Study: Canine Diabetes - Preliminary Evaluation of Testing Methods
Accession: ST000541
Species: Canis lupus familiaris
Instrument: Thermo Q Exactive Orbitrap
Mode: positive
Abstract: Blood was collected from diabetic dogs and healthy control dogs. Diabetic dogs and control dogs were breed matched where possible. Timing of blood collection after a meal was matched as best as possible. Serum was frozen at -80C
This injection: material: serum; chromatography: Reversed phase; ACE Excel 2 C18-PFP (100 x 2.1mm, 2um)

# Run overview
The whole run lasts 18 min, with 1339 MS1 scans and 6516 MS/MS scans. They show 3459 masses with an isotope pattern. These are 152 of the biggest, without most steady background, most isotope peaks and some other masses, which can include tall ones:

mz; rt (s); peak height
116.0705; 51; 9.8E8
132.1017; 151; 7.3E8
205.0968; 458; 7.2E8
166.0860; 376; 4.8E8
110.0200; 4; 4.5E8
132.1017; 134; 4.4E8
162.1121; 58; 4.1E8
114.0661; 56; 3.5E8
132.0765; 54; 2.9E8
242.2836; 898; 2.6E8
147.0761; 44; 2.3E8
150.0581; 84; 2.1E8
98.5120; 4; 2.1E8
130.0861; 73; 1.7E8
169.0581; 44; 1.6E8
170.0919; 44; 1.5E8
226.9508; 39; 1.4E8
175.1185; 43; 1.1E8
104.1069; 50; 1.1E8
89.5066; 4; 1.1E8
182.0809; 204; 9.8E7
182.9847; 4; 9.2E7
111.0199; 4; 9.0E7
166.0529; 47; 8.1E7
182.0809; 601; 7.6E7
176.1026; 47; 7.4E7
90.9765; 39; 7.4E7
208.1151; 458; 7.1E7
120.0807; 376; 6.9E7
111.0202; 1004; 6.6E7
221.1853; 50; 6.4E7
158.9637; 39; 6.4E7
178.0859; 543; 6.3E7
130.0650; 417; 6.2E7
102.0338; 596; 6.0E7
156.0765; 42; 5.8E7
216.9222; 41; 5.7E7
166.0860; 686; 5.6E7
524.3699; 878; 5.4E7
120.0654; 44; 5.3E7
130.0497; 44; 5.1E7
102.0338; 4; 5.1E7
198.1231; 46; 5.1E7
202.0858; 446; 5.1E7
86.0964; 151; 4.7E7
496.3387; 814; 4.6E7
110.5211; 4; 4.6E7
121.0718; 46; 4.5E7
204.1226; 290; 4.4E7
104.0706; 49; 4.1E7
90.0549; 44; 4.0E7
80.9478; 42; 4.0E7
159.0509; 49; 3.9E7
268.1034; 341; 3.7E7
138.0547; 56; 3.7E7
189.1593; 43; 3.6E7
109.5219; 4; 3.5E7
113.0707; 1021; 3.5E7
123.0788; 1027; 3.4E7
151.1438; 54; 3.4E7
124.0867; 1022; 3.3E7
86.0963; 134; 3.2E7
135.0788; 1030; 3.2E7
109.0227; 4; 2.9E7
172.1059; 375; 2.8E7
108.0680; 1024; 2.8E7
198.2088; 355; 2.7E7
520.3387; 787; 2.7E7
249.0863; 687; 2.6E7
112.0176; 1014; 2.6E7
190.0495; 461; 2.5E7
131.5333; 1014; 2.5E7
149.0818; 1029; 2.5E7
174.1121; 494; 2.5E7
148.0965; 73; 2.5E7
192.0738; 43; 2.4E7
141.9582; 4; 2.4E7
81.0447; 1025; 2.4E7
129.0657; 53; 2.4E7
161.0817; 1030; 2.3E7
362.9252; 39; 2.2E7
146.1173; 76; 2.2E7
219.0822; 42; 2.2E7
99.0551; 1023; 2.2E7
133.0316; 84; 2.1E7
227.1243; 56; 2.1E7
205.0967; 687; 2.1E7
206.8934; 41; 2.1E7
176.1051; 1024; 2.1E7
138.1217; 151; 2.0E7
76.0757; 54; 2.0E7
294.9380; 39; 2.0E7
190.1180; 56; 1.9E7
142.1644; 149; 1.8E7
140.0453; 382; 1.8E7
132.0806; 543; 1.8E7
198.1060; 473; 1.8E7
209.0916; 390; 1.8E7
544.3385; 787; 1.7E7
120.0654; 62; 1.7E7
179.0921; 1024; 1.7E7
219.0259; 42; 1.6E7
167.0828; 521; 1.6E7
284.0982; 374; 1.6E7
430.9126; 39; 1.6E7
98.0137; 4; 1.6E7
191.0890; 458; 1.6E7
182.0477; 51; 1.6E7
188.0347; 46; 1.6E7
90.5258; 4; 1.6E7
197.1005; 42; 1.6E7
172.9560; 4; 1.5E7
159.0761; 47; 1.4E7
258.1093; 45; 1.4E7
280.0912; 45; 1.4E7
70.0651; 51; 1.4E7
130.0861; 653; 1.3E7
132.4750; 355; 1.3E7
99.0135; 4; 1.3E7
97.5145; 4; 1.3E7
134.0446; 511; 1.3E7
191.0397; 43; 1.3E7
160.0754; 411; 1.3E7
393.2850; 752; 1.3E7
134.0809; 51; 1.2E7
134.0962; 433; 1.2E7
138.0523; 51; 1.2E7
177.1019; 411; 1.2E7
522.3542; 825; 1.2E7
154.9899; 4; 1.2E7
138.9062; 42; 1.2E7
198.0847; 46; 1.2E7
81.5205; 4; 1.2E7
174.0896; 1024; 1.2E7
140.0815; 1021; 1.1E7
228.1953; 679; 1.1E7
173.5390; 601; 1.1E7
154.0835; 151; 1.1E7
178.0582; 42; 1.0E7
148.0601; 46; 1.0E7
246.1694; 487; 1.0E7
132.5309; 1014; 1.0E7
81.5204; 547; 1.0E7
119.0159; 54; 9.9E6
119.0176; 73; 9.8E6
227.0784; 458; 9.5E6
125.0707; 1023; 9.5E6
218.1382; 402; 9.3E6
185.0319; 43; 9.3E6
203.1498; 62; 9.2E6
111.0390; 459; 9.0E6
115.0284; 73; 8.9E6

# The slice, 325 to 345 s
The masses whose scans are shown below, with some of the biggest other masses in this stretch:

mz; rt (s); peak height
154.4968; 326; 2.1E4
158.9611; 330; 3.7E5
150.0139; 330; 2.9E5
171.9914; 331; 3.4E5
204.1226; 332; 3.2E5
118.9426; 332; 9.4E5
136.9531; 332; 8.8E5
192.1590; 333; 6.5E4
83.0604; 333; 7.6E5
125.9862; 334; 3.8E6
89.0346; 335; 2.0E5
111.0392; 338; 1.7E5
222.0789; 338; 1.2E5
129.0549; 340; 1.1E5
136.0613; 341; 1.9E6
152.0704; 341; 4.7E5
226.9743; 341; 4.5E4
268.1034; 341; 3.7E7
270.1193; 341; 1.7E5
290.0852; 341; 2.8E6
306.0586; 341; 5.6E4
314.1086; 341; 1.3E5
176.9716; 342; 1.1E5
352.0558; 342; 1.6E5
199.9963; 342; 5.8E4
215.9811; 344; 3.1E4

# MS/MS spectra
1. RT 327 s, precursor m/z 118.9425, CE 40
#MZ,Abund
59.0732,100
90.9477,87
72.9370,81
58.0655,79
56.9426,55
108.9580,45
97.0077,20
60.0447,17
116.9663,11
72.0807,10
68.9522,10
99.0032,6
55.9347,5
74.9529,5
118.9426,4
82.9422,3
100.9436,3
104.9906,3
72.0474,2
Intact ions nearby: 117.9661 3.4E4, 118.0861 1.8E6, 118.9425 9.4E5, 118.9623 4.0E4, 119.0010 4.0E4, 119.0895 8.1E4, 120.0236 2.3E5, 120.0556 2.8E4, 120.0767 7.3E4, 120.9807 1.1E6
Reads as iron adduct ion (FeCH3O3+). Estimated probability 0.97.

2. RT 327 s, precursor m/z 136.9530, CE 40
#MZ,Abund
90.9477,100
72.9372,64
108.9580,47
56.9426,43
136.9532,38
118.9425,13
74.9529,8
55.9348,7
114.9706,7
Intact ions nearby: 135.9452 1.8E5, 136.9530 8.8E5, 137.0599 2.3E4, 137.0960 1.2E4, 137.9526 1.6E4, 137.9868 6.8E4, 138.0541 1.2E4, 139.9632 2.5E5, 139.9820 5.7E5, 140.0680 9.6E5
Likely inorganic or metal-containing ion. Estimated probability 0.80.

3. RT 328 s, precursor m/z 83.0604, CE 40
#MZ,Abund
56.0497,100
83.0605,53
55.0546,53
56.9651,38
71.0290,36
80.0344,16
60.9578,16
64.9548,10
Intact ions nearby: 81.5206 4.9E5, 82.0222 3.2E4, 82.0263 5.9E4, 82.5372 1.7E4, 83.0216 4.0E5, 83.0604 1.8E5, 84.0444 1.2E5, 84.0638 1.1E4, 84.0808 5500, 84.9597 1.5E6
Ion C4H7N2+, likely [M+H]+ of C4H6N2; structure open. The spectrum may be mixed.

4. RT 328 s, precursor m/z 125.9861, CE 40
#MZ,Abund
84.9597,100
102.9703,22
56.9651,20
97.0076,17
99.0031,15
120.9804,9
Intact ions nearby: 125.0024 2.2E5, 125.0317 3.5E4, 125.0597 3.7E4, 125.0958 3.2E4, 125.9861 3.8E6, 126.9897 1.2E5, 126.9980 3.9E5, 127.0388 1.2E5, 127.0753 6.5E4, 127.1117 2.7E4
Likely inorganic or metal-containing ion. Estimated probability 0.80.

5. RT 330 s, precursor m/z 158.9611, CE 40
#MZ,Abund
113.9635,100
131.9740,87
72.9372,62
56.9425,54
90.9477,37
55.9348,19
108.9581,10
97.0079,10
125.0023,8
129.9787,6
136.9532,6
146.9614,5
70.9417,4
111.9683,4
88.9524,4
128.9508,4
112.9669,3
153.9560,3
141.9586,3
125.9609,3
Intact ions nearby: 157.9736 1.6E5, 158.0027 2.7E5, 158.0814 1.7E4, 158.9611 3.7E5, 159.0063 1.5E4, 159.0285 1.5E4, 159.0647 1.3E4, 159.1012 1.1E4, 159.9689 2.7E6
Likely inorganic or metal-containing ion. Estimated probability 0.80.

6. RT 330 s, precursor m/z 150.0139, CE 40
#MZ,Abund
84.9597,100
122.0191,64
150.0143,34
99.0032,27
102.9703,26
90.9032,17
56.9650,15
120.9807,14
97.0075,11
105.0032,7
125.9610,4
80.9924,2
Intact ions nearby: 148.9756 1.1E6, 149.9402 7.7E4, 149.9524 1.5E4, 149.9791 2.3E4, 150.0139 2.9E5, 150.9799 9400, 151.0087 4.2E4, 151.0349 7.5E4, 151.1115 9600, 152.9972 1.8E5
Likely inorganic or metal-containing ion. Estimated probability 0.80.

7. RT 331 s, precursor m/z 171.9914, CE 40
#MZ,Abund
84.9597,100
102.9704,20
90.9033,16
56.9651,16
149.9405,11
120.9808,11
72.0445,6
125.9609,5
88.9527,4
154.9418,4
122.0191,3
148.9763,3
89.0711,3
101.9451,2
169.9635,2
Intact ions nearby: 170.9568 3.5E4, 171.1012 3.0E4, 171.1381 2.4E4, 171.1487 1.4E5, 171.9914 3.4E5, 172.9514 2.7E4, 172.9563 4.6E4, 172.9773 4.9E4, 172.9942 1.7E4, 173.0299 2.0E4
Likely inorganic or metal-containing ion. Estimated probability 0.80.

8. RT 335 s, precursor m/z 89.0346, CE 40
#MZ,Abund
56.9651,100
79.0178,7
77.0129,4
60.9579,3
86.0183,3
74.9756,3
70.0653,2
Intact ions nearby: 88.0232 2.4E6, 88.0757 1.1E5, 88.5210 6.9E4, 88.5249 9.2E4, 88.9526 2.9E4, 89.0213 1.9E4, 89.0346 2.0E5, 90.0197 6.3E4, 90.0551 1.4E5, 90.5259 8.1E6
Best ion formula, uncertain: C2H5N2O2+. Much of the strong signal is not assigned to this ion. The spectrum may be mixed.

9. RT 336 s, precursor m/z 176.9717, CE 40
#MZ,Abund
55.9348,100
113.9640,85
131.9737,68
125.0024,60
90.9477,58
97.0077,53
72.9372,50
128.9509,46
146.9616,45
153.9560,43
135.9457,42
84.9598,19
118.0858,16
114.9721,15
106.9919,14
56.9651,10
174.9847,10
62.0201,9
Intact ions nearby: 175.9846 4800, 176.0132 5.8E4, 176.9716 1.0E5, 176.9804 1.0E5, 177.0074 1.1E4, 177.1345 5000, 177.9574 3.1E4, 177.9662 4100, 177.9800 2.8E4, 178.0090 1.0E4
Likely inorganic or metal-containing ion. Estimated probability 0.80. The spectrum may be mixed.

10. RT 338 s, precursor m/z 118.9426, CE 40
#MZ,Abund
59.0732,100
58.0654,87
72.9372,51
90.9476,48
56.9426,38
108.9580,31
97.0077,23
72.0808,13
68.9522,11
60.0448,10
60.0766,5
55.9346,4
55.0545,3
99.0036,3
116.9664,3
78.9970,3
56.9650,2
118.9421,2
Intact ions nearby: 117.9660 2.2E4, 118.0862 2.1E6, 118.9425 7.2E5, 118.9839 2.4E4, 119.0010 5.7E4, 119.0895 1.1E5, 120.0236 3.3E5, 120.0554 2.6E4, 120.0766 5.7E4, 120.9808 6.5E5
Reads as iron adduct ion (FeCH3O3+). Estimated probability 0.97.

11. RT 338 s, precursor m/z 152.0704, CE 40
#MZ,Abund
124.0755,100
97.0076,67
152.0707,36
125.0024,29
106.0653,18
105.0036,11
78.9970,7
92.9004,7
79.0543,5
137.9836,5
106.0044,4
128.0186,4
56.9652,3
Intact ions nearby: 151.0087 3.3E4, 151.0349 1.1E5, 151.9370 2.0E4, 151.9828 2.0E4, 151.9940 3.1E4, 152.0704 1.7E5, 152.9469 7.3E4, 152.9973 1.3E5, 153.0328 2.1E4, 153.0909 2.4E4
Composition C8H10NO2+; not identified further. Estimated probability 0.97.
Peaks: 79.0543 C6H7+ (C2H3NO2 lost); 106.0653 C7H8N+ (CH2O2 lost); 124.0755 C7H10NO+ (CO lost); 152.0707 C8H10NO2+ precursor

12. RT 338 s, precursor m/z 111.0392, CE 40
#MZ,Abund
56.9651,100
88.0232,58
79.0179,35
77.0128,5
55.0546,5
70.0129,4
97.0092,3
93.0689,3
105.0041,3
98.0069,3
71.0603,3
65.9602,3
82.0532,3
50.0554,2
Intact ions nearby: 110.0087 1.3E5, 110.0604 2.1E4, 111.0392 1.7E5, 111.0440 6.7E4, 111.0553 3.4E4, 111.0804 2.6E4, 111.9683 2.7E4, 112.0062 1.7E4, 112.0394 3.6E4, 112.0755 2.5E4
Unknown. The spectrum may be mixed.

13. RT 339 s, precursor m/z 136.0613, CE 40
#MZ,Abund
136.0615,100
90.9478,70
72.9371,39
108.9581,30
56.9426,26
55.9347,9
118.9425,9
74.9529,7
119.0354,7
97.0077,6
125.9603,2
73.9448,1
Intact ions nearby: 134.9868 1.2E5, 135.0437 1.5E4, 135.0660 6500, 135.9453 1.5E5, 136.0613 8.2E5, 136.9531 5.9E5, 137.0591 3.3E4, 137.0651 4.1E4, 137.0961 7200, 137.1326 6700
Best ion formula, uncertain: C5H6N5+. Much of the strong signal is not assigned to this ion.

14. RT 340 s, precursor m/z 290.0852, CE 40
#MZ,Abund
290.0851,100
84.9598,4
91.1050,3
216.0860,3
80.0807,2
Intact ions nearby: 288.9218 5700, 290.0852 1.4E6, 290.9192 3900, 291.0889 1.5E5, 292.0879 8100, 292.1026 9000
Best ion formula, uncertain: C10H13N5NaO4+. This ion alone may not settle the call.

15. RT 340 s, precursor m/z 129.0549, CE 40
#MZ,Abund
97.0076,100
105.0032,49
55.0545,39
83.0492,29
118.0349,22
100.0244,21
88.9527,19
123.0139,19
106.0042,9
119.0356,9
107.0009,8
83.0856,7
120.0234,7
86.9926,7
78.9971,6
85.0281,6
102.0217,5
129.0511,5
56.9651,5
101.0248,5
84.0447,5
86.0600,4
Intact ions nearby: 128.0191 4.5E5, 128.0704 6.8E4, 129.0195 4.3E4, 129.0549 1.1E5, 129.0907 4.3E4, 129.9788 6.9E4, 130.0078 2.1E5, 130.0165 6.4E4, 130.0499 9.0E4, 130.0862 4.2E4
Best ion formula, uncertain: C6H9O3+. This spectrum alone may not be enough to confirm it. Much of the strong signal is not assigned to this ion. The spectrum may be mixed.

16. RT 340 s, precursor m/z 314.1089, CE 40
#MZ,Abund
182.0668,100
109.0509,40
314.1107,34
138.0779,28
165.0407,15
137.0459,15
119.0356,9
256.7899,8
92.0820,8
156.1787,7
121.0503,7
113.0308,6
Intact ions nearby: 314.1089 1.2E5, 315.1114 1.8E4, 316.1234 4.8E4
Ion C11H16N5O6+, likely [M+H]+ of C11H15N5O6; structure open. Estimated probability 0.94. Class: Purine nucleosides.
Peaks: 109.0509 C4H5N4+; 119.0356 C5H3N4+; 137.0459 C5H5N4O+; 138.0779 C5H8N5+; 165.0407 C6H5N4O2+; 182.0668 C6H8N5O2+; 314.1107 C11H16N5O6+ precursor
Ranked candidates for C11H15N5O6 [M+H]+: NC1=NC(C(=O)O)Nc2c1ncn2C1OC(CO)C(O)C1O (in silico) (0.07); NC1=NC(=O)C2(CO)N=CN(C3OC(CO)C(O)C3O)C2=N1 (0.04); none of these (0.89)

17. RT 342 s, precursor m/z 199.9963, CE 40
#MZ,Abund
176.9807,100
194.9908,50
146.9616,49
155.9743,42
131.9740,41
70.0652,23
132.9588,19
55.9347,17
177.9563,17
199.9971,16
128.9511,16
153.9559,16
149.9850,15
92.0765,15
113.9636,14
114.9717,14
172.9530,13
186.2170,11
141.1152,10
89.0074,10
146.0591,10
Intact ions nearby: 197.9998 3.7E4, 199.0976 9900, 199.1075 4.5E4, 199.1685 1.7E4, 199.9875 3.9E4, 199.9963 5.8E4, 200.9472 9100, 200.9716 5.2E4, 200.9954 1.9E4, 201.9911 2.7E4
Likely inorganic or metal-containing ion. Estimated probability 0.80.

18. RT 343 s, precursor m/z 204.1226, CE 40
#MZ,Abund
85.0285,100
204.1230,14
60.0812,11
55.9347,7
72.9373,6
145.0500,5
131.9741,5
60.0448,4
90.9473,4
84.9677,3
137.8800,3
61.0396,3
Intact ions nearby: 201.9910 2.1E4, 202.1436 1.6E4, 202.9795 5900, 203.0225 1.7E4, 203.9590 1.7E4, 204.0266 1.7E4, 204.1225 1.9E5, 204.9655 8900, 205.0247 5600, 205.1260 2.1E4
Composition C9H18NO4+; not identified further. Estimated probability 1.00.
Peaks: 60.0448 C2H6NO+; 60.0812 C3H10N+; 85.0285 C4H5O2+; 145.0500 C6H9O4+ (C3H9N lost); 204.1230 C9H18NO4+ precursor

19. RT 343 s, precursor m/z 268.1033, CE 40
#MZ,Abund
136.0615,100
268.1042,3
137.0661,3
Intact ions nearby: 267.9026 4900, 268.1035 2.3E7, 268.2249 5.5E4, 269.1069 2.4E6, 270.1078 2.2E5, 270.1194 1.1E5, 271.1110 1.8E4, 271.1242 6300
Comes out with scan 14, and together they fit one molecule, C10H13N5O4, as [M+Na]+ there and [M+H]+ here. [M+H]+ of C10H13N5O4, probably Adenosine, Nc1ncnc2c1ncn2C1OC(CO)C(O)C1O. Estimated probability 0.75.
Peaks: 136.0615 C5H6N5+ protonated adenine; 268.1042 C10H14N5O4+ precursor
Ranked candidates for C10H13N5O4 [M+H]+: Adenosine, Nc1ncnc2c1ncn2C1OC(CO)C(O)C1O (0.75); none of these (0.25)

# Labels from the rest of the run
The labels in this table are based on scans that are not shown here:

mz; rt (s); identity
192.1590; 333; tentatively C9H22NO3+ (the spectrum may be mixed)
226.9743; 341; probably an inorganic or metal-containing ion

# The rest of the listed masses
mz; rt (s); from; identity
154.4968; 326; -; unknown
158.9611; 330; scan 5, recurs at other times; probably an inorganic or metal-containing ion (perhaps background, or a peak's tail)
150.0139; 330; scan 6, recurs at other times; probably an inorganic or metal-containing ion (perhaps background, or a peak's tail)
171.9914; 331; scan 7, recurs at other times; probably an inorganic or metal-containing ion (perhaps background, or a peak's tail)
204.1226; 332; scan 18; C9H18NO4+
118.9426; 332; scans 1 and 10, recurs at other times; probably an iron adduct ion (perhaps background, or a peak's tail)
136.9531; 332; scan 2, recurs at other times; probably an inorganic or metal-containing ion (perhaps background, or a peak's tail)
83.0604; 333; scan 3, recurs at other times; probably C4H6N2 [M+H]+ (the spectrum may be mixed) (perhaps background, or a peak's tail)
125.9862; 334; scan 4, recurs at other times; probably an inorganic or metal-containing ion (perhaps background, or a peak's tail)
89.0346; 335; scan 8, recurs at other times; tentatively C2H5N2O2+ (the spectrum may be mixed) (perhaps background, or a peak's tail)
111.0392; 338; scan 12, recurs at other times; unknown (perhaps background, or a peak's tail)
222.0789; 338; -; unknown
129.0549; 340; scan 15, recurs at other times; tentatively C6H9O3+ (the spectrum may be mixed) (perhaps background, or a peak's tail)
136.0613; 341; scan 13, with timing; C5H6N5+, probably an in-source fragment of the molecule that gives 268.1034 (likely Adenosine)
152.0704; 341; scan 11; C8H10NO2+
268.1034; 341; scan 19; likely Adenosine, C10H13N5O4 [M+H]+
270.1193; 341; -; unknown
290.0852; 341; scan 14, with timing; probably [M+Na]+ of the molecule that gives 268.1034 (likely Adenosine)
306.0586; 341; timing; probably [M+K]+ of the molecule that gives 268.1034 (likely Adenosine)
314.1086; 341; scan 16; probably C11H15N5O6 [M+H]+
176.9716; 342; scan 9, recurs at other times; probably an inorganic or metal-containing ion (perhaps background, or a peak's tail)
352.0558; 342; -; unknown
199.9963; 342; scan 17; probably an inorganic or metal-containing ion
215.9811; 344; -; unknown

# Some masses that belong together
- At 341 s, 4 masses probably come from one molecule, likely Adenosine (C10H13N5O4): 268.1034 [M+H]+, 290.0852 [M+Na]+, 306.0586 [M+K]+ and 136.0613 fragment.